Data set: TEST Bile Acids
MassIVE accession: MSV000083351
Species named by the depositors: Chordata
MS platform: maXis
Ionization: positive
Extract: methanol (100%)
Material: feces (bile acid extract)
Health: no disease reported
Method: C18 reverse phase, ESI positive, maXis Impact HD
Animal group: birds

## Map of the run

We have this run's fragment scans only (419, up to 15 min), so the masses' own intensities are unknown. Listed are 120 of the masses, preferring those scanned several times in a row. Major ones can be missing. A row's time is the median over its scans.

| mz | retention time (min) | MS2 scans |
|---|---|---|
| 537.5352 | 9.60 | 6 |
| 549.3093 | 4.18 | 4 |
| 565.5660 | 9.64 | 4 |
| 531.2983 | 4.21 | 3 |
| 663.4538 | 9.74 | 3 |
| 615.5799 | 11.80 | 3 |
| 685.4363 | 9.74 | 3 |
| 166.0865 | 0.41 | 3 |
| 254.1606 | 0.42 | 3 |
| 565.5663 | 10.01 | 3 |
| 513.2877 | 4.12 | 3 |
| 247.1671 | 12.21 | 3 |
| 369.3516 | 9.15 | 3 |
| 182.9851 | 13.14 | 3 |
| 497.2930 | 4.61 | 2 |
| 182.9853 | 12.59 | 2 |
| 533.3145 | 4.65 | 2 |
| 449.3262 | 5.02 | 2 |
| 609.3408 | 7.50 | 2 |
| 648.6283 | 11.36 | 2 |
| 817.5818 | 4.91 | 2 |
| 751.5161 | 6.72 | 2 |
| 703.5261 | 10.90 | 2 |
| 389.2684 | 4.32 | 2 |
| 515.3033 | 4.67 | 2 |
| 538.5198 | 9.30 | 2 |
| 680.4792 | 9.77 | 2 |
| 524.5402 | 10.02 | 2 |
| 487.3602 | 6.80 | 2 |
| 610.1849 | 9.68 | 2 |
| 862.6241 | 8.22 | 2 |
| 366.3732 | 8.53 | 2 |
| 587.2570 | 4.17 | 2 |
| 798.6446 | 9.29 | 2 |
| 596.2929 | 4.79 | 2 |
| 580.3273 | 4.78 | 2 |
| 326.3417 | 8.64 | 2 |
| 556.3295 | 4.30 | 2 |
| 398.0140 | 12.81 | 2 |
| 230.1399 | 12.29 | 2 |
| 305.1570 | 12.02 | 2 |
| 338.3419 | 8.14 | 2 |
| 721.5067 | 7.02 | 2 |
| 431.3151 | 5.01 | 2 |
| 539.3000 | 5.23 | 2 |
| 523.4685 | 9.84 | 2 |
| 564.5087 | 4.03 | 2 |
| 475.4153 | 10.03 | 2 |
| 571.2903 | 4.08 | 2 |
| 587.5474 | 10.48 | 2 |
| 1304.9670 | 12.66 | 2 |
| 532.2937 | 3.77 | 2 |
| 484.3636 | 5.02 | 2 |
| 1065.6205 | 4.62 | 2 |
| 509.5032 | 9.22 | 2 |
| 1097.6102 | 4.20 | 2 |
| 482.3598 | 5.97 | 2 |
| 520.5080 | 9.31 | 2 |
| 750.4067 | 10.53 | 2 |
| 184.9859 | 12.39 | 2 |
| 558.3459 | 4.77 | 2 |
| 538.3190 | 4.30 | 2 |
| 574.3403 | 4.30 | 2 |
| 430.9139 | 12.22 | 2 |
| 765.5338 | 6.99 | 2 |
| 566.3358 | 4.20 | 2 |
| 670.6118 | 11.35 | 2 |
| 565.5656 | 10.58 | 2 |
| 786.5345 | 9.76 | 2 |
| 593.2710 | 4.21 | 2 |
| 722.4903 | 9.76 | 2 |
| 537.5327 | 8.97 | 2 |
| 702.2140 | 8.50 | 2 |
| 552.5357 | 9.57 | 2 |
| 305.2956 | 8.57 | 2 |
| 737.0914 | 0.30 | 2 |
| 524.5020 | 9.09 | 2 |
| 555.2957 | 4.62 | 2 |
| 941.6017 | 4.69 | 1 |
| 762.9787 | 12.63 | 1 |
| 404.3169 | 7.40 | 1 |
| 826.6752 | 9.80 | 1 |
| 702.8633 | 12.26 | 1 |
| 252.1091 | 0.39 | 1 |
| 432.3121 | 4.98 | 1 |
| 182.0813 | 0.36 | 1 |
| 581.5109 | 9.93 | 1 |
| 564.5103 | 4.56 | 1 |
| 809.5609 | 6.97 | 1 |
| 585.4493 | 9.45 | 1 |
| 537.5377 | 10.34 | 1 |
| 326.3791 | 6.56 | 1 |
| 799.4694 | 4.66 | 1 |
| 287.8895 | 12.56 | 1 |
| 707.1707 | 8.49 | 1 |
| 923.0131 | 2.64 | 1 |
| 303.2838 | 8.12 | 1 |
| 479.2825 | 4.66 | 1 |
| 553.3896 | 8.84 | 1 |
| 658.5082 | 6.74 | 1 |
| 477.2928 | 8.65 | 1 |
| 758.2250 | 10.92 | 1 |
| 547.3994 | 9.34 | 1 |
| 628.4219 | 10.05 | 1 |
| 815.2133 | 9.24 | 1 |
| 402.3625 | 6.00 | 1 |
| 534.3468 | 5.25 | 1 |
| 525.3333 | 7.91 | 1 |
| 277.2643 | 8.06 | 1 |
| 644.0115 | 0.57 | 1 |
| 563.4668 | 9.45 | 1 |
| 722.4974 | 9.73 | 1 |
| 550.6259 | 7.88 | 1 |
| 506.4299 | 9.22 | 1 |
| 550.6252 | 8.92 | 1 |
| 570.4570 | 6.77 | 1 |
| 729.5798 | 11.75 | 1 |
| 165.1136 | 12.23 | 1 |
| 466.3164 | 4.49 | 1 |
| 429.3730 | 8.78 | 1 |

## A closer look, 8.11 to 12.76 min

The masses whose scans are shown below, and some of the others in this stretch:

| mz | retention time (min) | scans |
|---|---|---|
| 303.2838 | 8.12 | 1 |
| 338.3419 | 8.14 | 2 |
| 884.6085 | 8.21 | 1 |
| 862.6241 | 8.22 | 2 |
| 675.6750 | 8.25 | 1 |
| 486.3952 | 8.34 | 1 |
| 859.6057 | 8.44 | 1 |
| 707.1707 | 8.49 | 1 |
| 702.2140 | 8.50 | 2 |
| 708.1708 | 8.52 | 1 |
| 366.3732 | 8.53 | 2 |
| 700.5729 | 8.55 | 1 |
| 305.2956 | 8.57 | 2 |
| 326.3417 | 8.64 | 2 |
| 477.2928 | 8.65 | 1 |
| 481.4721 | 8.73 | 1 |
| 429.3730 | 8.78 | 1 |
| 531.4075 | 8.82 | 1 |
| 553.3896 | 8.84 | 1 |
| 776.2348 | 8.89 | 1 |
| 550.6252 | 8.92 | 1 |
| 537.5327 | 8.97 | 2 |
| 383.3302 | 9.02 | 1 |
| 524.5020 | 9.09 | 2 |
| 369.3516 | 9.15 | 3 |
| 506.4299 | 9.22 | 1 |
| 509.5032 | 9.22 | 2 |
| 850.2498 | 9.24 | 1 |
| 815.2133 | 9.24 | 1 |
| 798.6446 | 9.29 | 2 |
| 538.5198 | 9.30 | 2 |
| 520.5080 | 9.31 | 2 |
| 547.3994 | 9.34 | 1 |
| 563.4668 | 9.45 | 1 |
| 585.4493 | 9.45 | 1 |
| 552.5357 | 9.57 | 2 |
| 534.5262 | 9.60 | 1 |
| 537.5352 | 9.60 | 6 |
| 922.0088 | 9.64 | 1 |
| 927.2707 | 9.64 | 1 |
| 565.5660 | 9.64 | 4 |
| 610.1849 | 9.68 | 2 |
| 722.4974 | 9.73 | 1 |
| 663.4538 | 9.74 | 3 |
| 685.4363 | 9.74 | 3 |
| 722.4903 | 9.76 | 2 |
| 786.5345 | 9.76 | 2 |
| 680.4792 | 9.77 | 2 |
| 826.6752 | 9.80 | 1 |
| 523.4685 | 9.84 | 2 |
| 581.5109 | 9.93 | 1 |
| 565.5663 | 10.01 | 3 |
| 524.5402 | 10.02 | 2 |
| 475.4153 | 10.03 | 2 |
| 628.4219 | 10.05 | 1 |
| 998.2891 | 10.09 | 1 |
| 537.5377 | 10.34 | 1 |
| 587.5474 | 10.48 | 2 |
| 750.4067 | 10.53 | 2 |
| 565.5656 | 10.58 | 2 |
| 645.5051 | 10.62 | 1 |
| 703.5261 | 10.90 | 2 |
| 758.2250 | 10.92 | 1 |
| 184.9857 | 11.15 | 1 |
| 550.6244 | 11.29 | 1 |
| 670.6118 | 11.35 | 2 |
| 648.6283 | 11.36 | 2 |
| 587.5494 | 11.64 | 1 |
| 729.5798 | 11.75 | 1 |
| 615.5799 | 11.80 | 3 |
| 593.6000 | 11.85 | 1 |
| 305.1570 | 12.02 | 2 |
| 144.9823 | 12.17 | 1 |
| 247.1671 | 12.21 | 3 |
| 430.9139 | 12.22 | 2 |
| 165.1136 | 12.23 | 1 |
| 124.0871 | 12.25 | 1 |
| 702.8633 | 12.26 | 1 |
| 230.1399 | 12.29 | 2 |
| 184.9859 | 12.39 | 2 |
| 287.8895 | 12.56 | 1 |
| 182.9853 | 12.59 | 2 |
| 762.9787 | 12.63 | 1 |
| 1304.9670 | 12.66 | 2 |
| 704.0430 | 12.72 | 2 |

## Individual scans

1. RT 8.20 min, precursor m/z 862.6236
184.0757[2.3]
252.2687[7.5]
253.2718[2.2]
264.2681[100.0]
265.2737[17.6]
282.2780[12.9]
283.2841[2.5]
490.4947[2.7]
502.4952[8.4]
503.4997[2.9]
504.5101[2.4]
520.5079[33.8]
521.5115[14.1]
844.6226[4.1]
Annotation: C46H87NO13, seen as [M+H]+: Hex2Cer 18:1;O2/16:0.
Fragment ions: m/z 252.2687 C17H34N+; m/z 264.2681 C18H34N+; m/z 282.2780 C18H36NO+; m/z 520.5079 C34H66NO2+

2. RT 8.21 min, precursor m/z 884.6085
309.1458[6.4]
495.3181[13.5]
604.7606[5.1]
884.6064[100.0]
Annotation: Elutes with scan 1, and the two masses fit one molecule, C46H87NO13, as [M+H]+ there and [M+Na]+ here. A weak lead: Hex2Cer 34:1;O2, C46H87NO13, [M+Na]+. This ion alone may not settle the call. (p = 0.66).
Fragment ions: m/z 495.3181 C24H47O10+; m/z 884.6064 C46H87NNaO13+ precursor

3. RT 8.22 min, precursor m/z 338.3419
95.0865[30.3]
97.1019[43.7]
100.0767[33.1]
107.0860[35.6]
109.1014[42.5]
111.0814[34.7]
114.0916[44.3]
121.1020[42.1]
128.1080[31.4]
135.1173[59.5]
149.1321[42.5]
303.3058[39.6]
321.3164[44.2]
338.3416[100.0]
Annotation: [M+H]+ of FA 22:1 amide, C22H43NO. (p = 0.97).
Fragment ions: m/z 95.0865 C7H11+; m/z 97.1019 C7H13+; m/z 107.0860 C8H11+; m/z 109.1014 C8H13+; m/z 111.0814 C7H11O+; m/z 114.0916 C6H12NO+; m/z 121.1020 C9H13+; m/z 135.1173 C10H15+; m/z 149.1321 C11H17+; m/z 303.3058 C22H39+ (loss of H2O + NH3); m/z 321.3164 C22H41O+ (loss of NH3); m/z 338.3416 C22H44NO+ precursor

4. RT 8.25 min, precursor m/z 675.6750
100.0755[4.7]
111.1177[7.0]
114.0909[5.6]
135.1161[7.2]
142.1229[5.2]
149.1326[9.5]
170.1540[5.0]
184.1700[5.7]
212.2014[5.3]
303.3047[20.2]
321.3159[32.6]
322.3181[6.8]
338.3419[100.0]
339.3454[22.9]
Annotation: Ion formula C44H87N2O2+; adduct and structure open. (p = 0.99). Likely class: Fatty Acyls.
Fragment ions: m/z 100.0755 C5H10NO+; m/z 111.1177 C8H15+; m/z 114.0909 C6H12NO+; m/z 135.1161 C10H15+; m/z 142.1229 C8H16NO+; m/z 149.1326 C11H17+; m/z 170.1540 C10H20NO+; m/z 184.1700 C11H22NO+; m/z 212.2014 C13H26NO+; m/z 303.3047 C22H39+; m/z 321.3159 C22H41O+; m/z 338.3419 C22H44NO+

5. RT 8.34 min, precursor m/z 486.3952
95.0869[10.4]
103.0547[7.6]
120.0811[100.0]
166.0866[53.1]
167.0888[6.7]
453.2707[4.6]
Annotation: Likely formula C31H51NO3 ([M+H]+, ion C31H52NO3+). (p = 0.98). Likely class: Carboxylic acids and derivatives.
Fragment ions: m/z 103.0547 C8H7+; m/z 120.0811 C8H10N+; m/z 166.0866 C9H12NO2+

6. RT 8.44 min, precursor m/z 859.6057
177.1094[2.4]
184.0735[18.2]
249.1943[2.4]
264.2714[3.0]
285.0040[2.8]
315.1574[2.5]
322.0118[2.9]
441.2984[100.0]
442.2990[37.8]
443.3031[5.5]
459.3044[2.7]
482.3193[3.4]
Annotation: Ion formula C52H84NaO8+; adduct and structure open. (p = 0.99)

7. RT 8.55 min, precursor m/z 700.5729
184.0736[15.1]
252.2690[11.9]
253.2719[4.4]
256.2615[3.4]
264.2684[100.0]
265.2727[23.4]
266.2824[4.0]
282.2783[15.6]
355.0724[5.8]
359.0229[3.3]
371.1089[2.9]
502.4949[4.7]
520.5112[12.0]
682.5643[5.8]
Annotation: HexCer 18:1;O2/16:0, C40H77NO8, [M+H]+; hexosylceramide by its class-specific fragments.
Fragment ions: m/z 252.2690 C17H34N+; m/z 264.2684 C18H34N+; m/z 282.2783 C18H36NO+; m/z 682.5643 C40H76NO7+ (loss of H2O)

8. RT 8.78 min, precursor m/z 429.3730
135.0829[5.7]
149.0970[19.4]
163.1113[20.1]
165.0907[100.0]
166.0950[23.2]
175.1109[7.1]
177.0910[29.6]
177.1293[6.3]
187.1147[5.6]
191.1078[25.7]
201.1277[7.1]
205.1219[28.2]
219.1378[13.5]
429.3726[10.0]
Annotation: Ion formula C29H49O2+; adduct and structure open. (p = 0.98). Likely class: Prenol lipids.
Fragment ions: m/z 149.0970 C10H13O+; m/z 163.1113 C11H15O+; m/z 165.0907 C10H13O2+; m/z 175.1109 C12H15O+; m/z 177.0910 C11H13O2+; m/z 201.1277 C14H17O+; m/z 205.1219 C13H17O2+; m/z 219.1378 C14H19O2+; m/z 429.3726 C29H49O2+ precursor
Possible structures for C29H48O2 [M+H]+ (probability): Cc1c(C)c2c(c(C)c1O)CCC(C)(C=CCC(C)CCCC(C)CCCC(C)C)O2: 0.26; none of these: 0.74

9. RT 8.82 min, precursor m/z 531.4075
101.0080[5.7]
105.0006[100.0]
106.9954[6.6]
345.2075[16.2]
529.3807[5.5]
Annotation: [M+H]+ of C30H58O5S; probably CCCCCCCCCCCCOC(=O)CCSCCC(=O)OCCCCCCC(O)CCCCC or a near isomer. (p = 0.82). Likely class: Carboxylic acids and derivatives.
Fragment ions: m/z 105.0006 C3H5O2S+

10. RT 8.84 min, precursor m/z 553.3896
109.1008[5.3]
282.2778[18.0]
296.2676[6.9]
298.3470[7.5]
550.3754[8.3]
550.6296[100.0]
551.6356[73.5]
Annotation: Elutes with scan 9, and the two masses fit one molecule, C30H58O5S, as [M+H]+ there and [M+Na]+ here. That would make the ion C30H58NaO5S+.

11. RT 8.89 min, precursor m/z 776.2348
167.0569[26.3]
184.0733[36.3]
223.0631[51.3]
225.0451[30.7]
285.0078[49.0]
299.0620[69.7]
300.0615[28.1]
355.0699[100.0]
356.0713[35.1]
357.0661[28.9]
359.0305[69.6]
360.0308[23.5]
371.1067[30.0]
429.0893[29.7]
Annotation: Likely siloxane background ion. (p = 0.95)

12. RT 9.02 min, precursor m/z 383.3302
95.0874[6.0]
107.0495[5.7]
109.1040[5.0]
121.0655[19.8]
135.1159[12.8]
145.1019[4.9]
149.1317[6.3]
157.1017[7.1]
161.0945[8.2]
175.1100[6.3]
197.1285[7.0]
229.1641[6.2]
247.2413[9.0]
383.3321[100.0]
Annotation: Ion formula C27H43O+; adduct and structure open.

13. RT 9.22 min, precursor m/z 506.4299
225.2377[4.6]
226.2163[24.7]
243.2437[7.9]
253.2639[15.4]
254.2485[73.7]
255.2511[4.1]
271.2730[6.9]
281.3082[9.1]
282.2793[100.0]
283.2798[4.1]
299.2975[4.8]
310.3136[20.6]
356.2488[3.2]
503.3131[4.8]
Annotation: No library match. Ranked ion formulas (unconfirmed): C30H56N3O3+ 0.11.

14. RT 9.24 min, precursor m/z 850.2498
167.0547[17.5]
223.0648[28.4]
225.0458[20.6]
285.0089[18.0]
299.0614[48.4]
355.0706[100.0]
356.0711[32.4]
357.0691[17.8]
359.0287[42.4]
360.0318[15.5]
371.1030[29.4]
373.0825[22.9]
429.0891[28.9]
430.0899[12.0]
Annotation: Likely siloxane background ion. (p = 0.95)

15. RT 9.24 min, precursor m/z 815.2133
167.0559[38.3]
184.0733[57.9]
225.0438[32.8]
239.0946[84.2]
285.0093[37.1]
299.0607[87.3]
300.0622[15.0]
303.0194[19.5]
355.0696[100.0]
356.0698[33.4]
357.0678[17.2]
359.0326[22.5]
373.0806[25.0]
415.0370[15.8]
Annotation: Likely siloxane background ion. A better scan would help confirm this. (p = 0.93)

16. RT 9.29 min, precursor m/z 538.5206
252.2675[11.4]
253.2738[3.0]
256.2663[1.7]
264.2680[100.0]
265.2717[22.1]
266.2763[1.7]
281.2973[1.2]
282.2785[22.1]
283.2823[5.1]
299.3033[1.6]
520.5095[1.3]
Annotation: ceramide; Cer 18:1;O2/16:0; C34H67NO3; [M+H]+.
Fragment ions: m/z 264.2680 C18H34N+; m/z 282.2785 C18H36NO+

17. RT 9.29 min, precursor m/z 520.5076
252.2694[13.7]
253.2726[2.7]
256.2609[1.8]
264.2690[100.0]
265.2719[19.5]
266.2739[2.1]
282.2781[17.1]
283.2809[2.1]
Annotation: Comes out with scan 16, and the two masses fit one molecule, C34H67NO3, as [M+H]+ there and [M+H-H2O]+ here. The fragments point to ceramide: Cer 18:1;O2/16:0, C34H67NO3, [M+H-H2O]+.
Fragment ions: m/z 252.2694 C17H34N+; m/z 264.2690 C18H34N+; m/z 282.2781 C18H36NO+

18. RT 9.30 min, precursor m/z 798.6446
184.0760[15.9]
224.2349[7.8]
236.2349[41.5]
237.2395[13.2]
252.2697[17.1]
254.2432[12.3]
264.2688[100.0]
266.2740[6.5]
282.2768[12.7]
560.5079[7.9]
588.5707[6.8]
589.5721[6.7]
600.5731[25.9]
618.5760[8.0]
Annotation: Likely formula C46H87NO9 ([M+H]+, ion C46H88NO9+). (p = 0.92). Likely class: Sphingolipids.
Fragment ions: m/z 184.0760 C12H10NO+; m/z 264.2688 C18H34N+; m/z 588.5707 C39H74NO2+; m/z 589.5721 C43H73+; m/z 600.5731 C40H74NO2+

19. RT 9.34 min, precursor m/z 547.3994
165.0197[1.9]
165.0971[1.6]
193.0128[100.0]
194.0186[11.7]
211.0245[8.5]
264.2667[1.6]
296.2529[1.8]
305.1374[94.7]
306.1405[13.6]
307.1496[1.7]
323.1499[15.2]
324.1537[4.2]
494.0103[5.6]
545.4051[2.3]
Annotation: Likely formula C33H54O6 ([M+H]+, ion C33H55O6+). (p = 0.98).
Fragment ions: m/z 193.0128 C9H5O5+; m/z 211.0245 C9H7O6+; m/z 305.1374 C17H21O5+; m/z 323.1499 C17H23O6+
Possible structures for C33H54O6 [M+H]+ (probability): Tris(2-ethylhexyl)trimellitate, CCCCC(CC)COC(=O)c1ccc(C(=O)OCC(CC)CCCC)c(C(=O)OCC(CC)CCCC)c1: 0.27; trioctyl benzene-1,2,4-tricarboxylate, CCCCCCCCOC(=O)c1ccc(C(=O)OCCCCCCCC)c(C(=O)OCCCCCCCC)c1: 0.19; tris(6-methylheptyl) benzene-1,2,4-tricarboxylate, CC(C)CCCCCOC(=O)c1ccc(C(=O)OCCCCCC(C)C)c(C(=O)OCCCCCC(C)C)c1: 0.05; trioctan-2-yl benzene-1,2,4-tricarboxylate, CCCCCCC(C)OC(=O)c1ccc(C(=O)OC(C)CCCCCC)c(C(=O)OC(C)CCCCCC)c1: 0.04; none of these: 0.45

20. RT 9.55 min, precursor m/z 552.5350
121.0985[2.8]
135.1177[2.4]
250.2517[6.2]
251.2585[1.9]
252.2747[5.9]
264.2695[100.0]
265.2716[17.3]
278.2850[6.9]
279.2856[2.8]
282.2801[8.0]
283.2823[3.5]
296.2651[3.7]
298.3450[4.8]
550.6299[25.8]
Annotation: ceramide; Cer 18:1;O2/17:0; C35H69NO3; [M+H]+.
Fragment ions: m/z 264.2695 C18H34N+; m/z 278.2850 C19H36N+; m/z 282.2801 C18H36NO+

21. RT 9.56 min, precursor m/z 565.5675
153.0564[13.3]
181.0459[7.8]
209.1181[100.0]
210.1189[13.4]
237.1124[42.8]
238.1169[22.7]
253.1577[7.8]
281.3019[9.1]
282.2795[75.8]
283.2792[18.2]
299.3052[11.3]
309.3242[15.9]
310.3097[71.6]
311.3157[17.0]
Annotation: Ion formula C36H73N2O2+; adduct and structure open.

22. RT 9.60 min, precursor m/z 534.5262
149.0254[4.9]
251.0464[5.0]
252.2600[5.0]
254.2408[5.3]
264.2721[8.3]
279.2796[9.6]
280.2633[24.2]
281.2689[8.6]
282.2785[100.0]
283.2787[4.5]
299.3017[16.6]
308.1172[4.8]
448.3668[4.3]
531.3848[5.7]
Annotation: A weak lead: Cer 35:1;O2, C35H69NO3, [M+H-H2O]+. A better scan would help confirm this. (p = 0.57).
Fragment ions: m/z 280.2633 C18H34NO+; m/z 282.2785 C18H36NO+

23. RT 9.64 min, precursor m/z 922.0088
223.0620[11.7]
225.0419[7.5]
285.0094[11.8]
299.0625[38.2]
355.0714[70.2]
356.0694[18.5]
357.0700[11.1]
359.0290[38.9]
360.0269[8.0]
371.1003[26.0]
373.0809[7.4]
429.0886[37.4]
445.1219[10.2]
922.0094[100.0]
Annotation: Likely siloxane background ion. (p = 0.95)

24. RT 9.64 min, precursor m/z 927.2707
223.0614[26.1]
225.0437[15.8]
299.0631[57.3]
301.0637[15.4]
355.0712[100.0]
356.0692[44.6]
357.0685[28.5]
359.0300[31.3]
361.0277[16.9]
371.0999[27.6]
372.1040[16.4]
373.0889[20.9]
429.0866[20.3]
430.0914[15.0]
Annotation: Likely siloxane background ion. (p = 0.95)

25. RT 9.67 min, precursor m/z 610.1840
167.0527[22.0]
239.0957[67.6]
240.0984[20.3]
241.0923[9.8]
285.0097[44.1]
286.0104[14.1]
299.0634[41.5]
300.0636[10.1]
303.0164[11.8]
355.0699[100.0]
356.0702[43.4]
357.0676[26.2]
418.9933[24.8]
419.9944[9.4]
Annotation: Likely siloxane background ion. (p = 0.95)

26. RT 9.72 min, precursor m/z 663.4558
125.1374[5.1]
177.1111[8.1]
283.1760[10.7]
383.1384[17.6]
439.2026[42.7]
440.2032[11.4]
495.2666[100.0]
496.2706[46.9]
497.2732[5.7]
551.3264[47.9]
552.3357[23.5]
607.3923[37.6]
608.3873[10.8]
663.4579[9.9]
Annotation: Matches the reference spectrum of Tris(2,4-di-tert-butylphenyl)phosphate. Formula C42H63O4P, ion [M+H]+, structure CC(C)(C)c1ccc(OP(=O)(Oc2ccc(C(C)(C)C)cc2C(C)(C)C)Oc2ccc(C(C)(C)C)cc2C(C)(C)C)c(C(C)(C)C)c1. Belongs to Organic acids and derivatives / Organic phosphoric acids and derivatives.
Fragment ions: m/z 439.2026 C26H32O4P+; m/z 495.2666 C30H40O4P+; m/z 551.3264 C34H48O4P+; m/z 552.3357 C34H49O4P+•; m/z 607.3923 C38H56O4P+ (loss of C4H8); m/z 663.4579 C42H64O4P+ precursor

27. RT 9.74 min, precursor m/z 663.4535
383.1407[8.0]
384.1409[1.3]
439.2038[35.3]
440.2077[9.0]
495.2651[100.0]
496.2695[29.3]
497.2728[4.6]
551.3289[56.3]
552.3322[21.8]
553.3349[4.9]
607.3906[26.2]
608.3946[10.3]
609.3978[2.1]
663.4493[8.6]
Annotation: Putatively Tris(2,4-di-tert-butylphenyl)phosphate (C42H63O4P, [M+H]+): CC(C)(C)c1ccc(OP(=O)(Oc2ccc(C(C)(C)C)cc2C(C)(C)C)Oc2ccc(C(C)(C)C)cc2C(C)(C)C)c(C(C)(C)C)c1 Stereochemistry is not determined. (Organic acids and derivatives > Organic phosphoric acids and derivatives).
Fragment ions: m/z 383.1407 C22H24O4P+; m/z 439.2038 C26H32O4P+; m/z 495.2651 C30H40O4P+; m/z 551.3289 C34H48O4P+; m/z 607.3906 C38H56O4P+ (loss of C4H8); m/z 663.4493 C42H64O4P+ precursor

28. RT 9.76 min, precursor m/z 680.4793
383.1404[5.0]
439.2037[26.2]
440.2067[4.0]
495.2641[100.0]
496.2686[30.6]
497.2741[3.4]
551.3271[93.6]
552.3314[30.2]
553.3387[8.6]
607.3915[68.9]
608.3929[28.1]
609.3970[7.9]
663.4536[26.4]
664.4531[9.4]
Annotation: Elutes with scan 26, and the two masses fit one molecule, C42H63O4P, as [M+H]+ there and [M+NH4]+ here. [M+NH4]+ of C42H63O4P, probably Tris(2,4-di-tert-butylphenyl)phosphate, CC(C)(C)c1ccc(OP(=O)(Oc2ccc(C(C)(C)C)cc2C(C)(C)C)Oc2ccc(C(C)(C)C)cc2C(C)(C)C)c(C(C)(C)C)c1. (p = 0.80). Likely class: Organic phosphoric acids and derivatives.
Fragment ions: m/z 383.1404 C22H24O4P+; m/z 439.2037 C26H32O4P+; m/z 495.2641 C30H40O4P+; m/z 551.3271 C34H48O4P+; m/z 607.3915 C38H56O4P+ (loss of C4H11N); m/z 663.4536 C42H64O4P+ (loss of NH3)
Possible structures for C42H63O4P [M+NH4]+ (probability): Tris(2,4-di-tert-butylphenyl)phosphate, CC(C)(C)c1ccc(OP(=O)(Oc2ccc(C(C)(C)C)cc2C(C)(C)C)Oc2ccc(C(C)(C)C)cc2C(C)(C)C)c(C(C)(C)C)c1: 0.80; none of these: 0.20

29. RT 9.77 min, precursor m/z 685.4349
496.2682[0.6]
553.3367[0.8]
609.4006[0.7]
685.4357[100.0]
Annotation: Elutes with scan 26, and together they fit one molecule, C42H63O4P, as [M+H]+ there and [M+Na]+ here. That would make the ion C42H63NaO4P+.

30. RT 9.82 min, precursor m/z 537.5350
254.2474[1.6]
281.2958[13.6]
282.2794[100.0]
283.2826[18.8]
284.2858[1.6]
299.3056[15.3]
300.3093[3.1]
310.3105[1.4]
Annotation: [M+H]+ of C34H68N2O2; a weak lead is N-[2-(hexadecanoylamino)ethyl]hexadecanamide, CCCCCCCCCCCCCCCC(=O)NCCNC(=O)CCCCCCCCCCCCCCC or something close to it. (p = 0.55). Likely class: Fatty Acyls.
Fragment ions: m/z 281.2958 C18H37N2+; m/z 282.2794 C18H36NO+; m/z 299.3056 C18H39N2O+

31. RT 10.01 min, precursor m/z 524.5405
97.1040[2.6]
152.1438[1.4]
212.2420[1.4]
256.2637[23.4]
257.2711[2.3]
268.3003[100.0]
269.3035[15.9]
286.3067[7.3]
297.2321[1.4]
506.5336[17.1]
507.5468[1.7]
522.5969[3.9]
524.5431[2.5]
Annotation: Likely formula C34H69NO2 ([M+H]+, ion C34H70NO2+). (p = 0.98).
Fragment ions: m/z 256.2637 C16H34NO+; m/z 268.3003 C18H38N+; m/z 524.5431 C34H70NO2+ precursor

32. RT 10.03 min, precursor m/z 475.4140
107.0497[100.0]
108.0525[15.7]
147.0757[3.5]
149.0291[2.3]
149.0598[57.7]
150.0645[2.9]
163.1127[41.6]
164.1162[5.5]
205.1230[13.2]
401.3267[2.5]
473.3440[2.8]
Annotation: [M+H]+ of C31H54O3; a weak lead is octadecyl 3-(3-tert-butyl-4-hydroxyphenyl)propanoate, CCCCCCCCCCCCCCCCCCOC(=O)CCc1ccc(O)c(C(C)(C)C)c1 or something close to it. (p = 0.69). Likely class: Fatty Acyls.
Fragment ions: m/z 107.0497 C7H7O+; m/z 149.0598 C9H9O2+; m/z 205.1230 C13H17O2+

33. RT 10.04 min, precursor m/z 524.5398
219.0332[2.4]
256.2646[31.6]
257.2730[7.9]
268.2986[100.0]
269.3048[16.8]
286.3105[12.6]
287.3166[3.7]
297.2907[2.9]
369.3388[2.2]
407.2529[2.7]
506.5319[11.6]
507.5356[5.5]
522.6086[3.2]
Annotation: Likely formula C34H69NO2 ([M+H]+, ion C34H70NO2+).

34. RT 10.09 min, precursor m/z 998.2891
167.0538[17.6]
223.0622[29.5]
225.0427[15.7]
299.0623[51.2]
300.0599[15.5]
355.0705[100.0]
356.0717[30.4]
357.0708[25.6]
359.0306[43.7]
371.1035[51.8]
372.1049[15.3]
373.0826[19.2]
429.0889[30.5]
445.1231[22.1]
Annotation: Likely siloxane background ion. (p = 0.95)

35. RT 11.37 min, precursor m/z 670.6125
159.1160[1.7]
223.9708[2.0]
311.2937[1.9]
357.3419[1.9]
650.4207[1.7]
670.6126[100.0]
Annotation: Ion formula C42H81NNaO3+; adduct and structure open. This ion alone may not settle the call.

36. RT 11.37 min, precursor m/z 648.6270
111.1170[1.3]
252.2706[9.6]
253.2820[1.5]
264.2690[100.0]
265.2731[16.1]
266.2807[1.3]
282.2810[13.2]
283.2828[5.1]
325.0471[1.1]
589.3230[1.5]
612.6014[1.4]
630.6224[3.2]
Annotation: The fragments point to ceramide: Cer 18:1;O2/24:1, C42H81NO3, [M+H]+. Double-bond positions are not determined.
Fragment ions: m/z 264.2690 C18H34N+

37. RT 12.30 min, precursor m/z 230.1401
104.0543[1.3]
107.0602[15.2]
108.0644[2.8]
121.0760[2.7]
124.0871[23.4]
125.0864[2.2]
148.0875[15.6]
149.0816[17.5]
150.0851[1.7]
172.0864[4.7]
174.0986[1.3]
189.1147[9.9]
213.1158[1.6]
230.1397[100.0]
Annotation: Ion formula C12H16N5+; adduct and structure open. (p = 1.00). Likely class: Diazines.
Fragment ions: m/z 107.0602 C6H7N2+; m/z 121.0760 C7H9N2+; m/z 124.0871 C6H10N3+; m/z 148.0875 C8H10N3+ (loss of C4H6N2); m/z 149.0816 C7H9N4+ (loss of C5H7N); m/z 172.0864 C10H10N3+ (loss of C2H6N2); m/z 230.1397 C12H16N5+ precursor

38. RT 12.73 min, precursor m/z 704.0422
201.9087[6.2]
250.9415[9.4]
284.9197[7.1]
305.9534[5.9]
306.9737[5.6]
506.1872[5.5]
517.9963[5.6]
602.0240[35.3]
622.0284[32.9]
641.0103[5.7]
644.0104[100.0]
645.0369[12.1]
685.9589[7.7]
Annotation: Formula C19H21ClF3N3O20 ([M+H]+), rings plus double bonds: 9. No structure assigned.
Fragment ions: m/z 602.0240 C19H15F3NO18+; m/z 622.0284 C16H20ClF3NO19+ (loss of C3H2N2O); m/z 641.0103 C18H17ClF3N2O18+ (loss of CH5NO2); m/z 644.0104 C18H18ClF3NO19+ (loss of CH4N2O); m/z 645.0369 C18H22ClF2NO20+•

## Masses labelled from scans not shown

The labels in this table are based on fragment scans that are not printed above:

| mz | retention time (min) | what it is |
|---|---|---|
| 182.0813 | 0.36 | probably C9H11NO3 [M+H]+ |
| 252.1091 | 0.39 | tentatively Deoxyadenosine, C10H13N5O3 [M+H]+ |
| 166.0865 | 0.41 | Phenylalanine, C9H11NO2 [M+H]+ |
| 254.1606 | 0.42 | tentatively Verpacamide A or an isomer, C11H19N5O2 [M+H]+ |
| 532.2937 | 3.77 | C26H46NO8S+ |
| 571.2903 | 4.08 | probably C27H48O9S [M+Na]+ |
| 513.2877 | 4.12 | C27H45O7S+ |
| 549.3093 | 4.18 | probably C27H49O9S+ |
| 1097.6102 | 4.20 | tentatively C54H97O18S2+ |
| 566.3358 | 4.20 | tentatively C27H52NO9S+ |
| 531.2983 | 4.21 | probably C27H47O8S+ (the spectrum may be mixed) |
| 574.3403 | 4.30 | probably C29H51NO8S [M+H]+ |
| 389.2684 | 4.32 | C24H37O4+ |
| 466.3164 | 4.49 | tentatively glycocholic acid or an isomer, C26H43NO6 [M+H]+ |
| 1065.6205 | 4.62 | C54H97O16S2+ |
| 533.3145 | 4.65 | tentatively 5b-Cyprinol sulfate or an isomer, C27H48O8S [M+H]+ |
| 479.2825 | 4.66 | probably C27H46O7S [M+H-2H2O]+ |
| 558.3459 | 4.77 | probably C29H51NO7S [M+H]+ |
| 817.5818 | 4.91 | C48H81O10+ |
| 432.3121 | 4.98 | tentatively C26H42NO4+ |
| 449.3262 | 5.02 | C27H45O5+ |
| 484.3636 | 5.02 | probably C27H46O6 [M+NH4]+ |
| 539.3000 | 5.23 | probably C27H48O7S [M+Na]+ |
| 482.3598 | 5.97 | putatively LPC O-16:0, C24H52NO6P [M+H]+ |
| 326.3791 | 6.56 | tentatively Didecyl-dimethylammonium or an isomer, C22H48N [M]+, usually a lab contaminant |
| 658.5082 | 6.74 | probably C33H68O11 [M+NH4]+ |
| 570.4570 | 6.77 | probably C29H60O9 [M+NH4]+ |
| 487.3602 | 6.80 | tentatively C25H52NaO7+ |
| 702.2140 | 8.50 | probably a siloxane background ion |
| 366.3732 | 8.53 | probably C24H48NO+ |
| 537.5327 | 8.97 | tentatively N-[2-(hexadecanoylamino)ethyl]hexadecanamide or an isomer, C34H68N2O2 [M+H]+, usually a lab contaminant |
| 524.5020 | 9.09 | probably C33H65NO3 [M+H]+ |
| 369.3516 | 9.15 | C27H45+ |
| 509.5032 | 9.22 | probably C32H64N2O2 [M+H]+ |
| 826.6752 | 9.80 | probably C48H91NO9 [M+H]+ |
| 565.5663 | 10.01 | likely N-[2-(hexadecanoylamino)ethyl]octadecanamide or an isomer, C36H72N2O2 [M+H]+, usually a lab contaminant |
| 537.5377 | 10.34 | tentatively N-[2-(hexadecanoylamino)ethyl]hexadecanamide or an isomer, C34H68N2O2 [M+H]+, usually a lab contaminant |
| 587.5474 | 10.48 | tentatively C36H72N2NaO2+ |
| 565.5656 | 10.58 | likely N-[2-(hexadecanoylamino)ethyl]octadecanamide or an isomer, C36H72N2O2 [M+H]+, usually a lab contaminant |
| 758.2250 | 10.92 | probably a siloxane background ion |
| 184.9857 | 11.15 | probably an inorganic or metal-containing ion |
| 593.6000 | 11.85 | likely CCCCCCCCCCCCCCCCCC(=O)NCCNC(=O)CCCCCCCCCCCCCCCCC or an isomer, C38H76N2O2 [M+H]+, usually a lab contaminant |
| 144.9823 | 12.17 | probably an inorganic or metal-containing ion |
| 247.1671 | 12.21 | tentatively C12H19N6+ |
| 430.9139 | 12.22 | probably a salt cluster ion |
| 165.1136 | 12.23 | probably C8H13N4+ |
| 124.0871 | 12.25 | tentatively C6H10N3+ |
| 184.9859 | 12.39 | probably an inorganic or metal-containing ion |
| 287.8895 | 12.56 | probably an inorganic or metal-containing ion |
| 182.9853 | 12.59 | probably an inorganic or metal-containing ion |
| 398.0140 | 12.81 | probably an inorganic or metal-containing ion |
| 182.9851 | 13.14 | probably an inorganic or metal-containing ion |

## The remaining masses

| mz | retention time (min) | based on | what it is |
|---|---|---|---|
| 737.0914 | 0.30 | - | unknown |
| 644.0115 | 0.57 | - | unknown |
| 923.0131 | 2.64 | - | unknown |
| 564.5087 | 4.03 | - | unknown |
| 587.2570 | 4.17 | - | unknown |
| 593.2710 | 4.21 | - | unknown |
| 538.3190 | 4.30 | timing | probably [M+H-2H2O]+ of the molecule that gives 574.3403 (C29H51NO8S) |
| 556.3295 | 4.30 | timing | probably [M+H-H2O]+ of the molecule that gives 574.3403 (C29H51NO8S) |
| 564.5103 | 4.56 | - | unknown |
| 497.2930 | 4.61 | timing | probably [M+H-2H2O]+ of the molecule that gives 533.3145 (tentatively 5b-Cyprinol sulfate or an isomer) |
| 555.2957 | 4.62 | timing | probably [M+Na]+ of the molecule that gives 533.3145 (tentatively 5b-Cyprinol sulfate or an isomer) |
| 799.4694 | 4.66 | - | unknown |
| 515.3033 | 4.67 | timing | probably [M+H-H2O]+ of the molecule that gives 533.3145 (tentatively 5b-Cyprinol sulfate or an isomer) |
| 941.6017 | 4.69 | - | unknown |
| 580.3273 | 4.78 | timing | probably [M+Na]+ of the molecule that gives 558.3459 (C29H51NO7S) |
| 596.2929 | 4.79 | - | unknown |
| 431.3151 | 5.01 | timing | probably [M+H-2H2O]+ of the molecule that gives 484.3636 (C27H46O6) |
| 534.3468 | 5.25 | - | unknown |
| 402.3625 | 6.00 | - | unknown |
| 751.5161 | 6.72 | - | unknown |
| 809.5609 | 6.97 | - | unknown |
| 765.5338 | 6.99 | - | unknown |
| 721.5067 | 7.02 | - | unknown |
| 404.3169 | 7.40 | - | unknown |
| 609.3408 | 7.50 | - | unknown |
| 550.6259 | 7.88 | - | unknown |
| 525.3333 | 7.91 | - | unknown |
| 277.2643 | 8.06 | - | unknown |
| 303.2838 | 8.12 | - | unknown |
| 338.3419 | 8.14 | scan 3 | FA 22:1 amide, C22H43NO [M+H]+, usually a lab contaminant |
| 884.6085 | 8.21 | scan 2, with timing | probably [M+Na]+ of the molecule that gives 862.6241 (putatively Hex2Cer 18:1;O2/16:0) |
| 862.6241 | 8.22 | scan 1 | putatively Hex2Cer 18:1;O2/16:0, C46H87NO13 [M+H]+ |
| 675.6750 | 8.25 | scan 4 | C44H87N2O2+ |
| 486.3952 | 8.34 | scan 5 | probably C31H51NO3 [M+H]+ |
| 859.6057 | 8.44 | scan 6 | C52H84NaO8+ |
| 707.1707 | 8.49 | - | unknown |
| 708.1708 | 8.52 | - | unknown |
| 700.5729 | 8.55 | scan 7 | HexCer 18:1;O2/16:0, C40H77NO8 [M+H]+ |
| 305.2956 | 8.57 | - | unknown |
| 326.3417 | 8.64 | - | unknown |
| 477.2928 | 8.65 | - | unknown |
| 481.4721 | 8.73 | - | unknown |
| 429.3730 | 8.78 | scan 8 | C29H49O2+ |
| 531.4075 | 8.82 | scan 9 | likely CCCCCCCCCCCCOC(=O)CCSCCC(=O)OCCCCCCC(O)CCCCC or an isomer, C30H58O5S [M+H]+, usually a lab contaminant |
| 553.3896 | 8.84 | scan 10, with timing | probably [M+Na]+ of the molecule that gives 531.4075 (likely CCCCCCCCCCCCOC(=O)CCSCCC(=O)OCCCCCCC(O)CCCCC or an isomer), usually a lab contaminant |
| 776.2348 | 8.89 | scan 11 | probably a siloxane background ion |
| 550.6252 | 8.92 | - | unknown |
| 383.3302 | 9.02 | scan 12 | probably C27H43O+ |
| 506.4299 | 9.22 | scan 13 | unknown |
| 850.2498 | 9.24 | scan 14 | probably a siloxane background ion |
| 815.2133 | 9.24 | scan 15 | probably a siloxane background ion |
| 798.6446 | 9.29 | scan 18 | probably C46H87NO9 [M+H]+ |
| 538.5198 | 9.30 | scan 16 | Cer 18:1;O2/16:0, C34H67NO3 [M+H]+ |
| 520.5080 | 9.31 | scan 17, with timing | probably [M+H-H2O]+ of the molecule that gives 538.5198 (Cer 18:1;O2/16:0) |
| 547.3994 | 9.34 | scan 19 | probably C33H54O6 [M+H]+ |
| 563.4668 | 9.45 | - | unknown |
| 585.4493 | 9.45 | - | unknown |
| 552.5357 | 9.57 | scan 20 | Cer 18:1;O2/17:0, C35H69NO3 [M+H]+ |
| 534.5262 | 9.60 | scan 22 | tentatively Cer 35:1;O2, C35H69NO3 [M+H-H2O]+ |
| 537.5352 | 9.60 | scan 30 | tentatively N-[2-(hexadecanoylamino)ethyl]hexadecanamide or an isomer, C34H68N2O2 [M+H]+, usually a lab contaminant |
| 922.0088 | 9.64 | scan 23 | probably a siloxane background ion |
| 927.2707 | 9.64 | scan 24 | probably a siloxane background ion |
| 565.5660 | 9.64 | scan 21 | probably C36H73N2O2+ |
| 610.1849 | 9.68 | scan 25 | probably a siloxane background ion |
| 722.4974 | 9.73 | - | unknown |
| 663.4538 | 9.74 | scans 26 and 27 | putatively Tris(2,4-di-tert-butylphenyl)phosphate, C42H63O4P [M+H]+, usually a lab contaminant |
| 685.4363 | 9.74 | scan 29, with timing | probably [M+Na]+ of the molecule that gives 663.4538 (putatively Tris(2,4-di-tert-butylphenyl)phosphate), usually a lab contaminant |
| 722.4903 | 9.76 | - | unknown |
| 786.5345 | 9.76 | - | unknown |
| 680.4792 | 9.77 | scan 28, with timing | probably [M+NH4]+ of the molecule that gives 663.4538 (putatively Tris(2,4-di-tert-butylphenyl)phosphate), usually a lab contaminant |
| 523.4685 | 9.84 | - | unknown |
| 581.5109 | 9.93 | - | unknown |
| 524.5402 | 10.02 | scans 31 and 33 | probably C34H69NO2 [M+H]+ |
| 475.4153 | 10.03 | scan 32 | tentatively octadecyl 3-(3-tert-butyl-4-hydroxyphenyl)propanoate or an isomer, C31H54O3 [M+H]+, usually a lab contaminant |
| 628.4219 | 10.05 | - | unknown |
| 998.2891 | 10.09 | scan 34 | probably a siloxane background ion |
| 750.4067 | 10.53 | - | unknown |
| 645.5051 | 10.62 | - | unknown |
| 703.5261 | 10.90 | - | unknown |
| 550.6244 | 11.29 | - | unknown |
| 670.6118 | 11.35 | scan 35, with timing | probably [M+Na]+ of the molecule that gives 648.6283 (Cer 18:1;O2/24:1) |
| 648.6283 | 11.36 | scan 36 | Cer 18:1;O2/24:1, C42H81NO3 [M+H]+ |
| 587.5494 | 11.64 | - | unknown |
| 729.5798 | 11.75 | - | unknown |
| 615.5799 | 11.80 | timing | probably [M+Na]+ of the molecule that gives 593.6000 (C38H76N2O2), usually a lab contaminant |
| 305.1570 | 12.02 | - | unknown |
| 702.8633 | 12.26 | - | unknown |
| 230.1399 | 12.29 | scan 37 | C12H16N5+ |
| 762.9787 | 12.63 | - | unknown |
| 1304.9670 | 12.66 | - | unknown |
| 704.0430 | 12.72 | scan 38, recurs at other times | probably C19H21ClF3N3O20 [M+H]+ (perhaps background, or a peak's tail) |

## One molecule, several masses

- At 4.30 min, 3 masses probably come from one molecule, C29H51NO8S: 574.3403 [M+H]+, 556.3295 [M+H-H2O]+ and 538.3190 [M+H-2H2O]+.
- At 4.65 min, 4 masses probably come from one molecule, tentatively 5b-Cyprinol sulfate or an isomer (C27H48O8S): 533.3145 [M+H]+, 555.2957 [M+Na]+, 515.3033 [M+H-H2O]+ and 497.2930 [M+H-2H2O]+.
- At 4.77 min, 2 masses probably come from one molecule, C29H51NO7S: 558.3459 [M+H]+ and 580.3273 [M+Na]+.
- At 5.02 min, 2 masses probably come from one molecule, C27H46O6: 484.3636 [M+NH4]+ and 431.3151 [M+H-2H2O]+.
- At 8.22 min, 2 masses probably come from one molecule, putatively Hex2Cer 18:1;O2/16:0 (C46H87NO13): 862.6241 [M+H]+ and 884.6085 [M+Na]+.
- At 8.82 min, 2 masses probably come from one molecule, likely CCCCCCCCCCCCOC(=O)CCSCCC(=O)OCCCCCCC(O)CCCCC or an isomer (C30H58O5S), usually a lab contaminant: 531.4075 [M+H]+ and 553.3896 [M+Na]+.
- At 9.30 min, 2 masses probably come from one molecule, Cer 18:1;O2/16:0 (C34H67NO3): 538.5198 [M+H]+ and 520.5080 [M+H-H2O]+.
- At 9.74 min, 3 masses probably come from one molecule, putatively Tris(2,4-di-tert-butylphenyl)phosphate (C42H63O4P), usually a lab contaminant: 663.4538 [M+H]+, 685.4363 [M+Na]+ and 680.4792 [M+NH4]+.
- At 11.36 min, 2 masses probably come from one molecule, Cer 18:1;O2/24:1 (C42H81NO3): 648.6283 [M+H]+ and 670.6118 [M+Na]+.
- At 11.85 min, 2 masses probably come from one molecule, likely CCCCCCCCCCCCCCCCCC(=O)NCCNC(=O)CCCCCCCCCCCCCCCCC or an isomer (C38H76N2O2), usually a lab contaminant: 593.6000 [M+H]+ and 615.5799 [M+Na]+.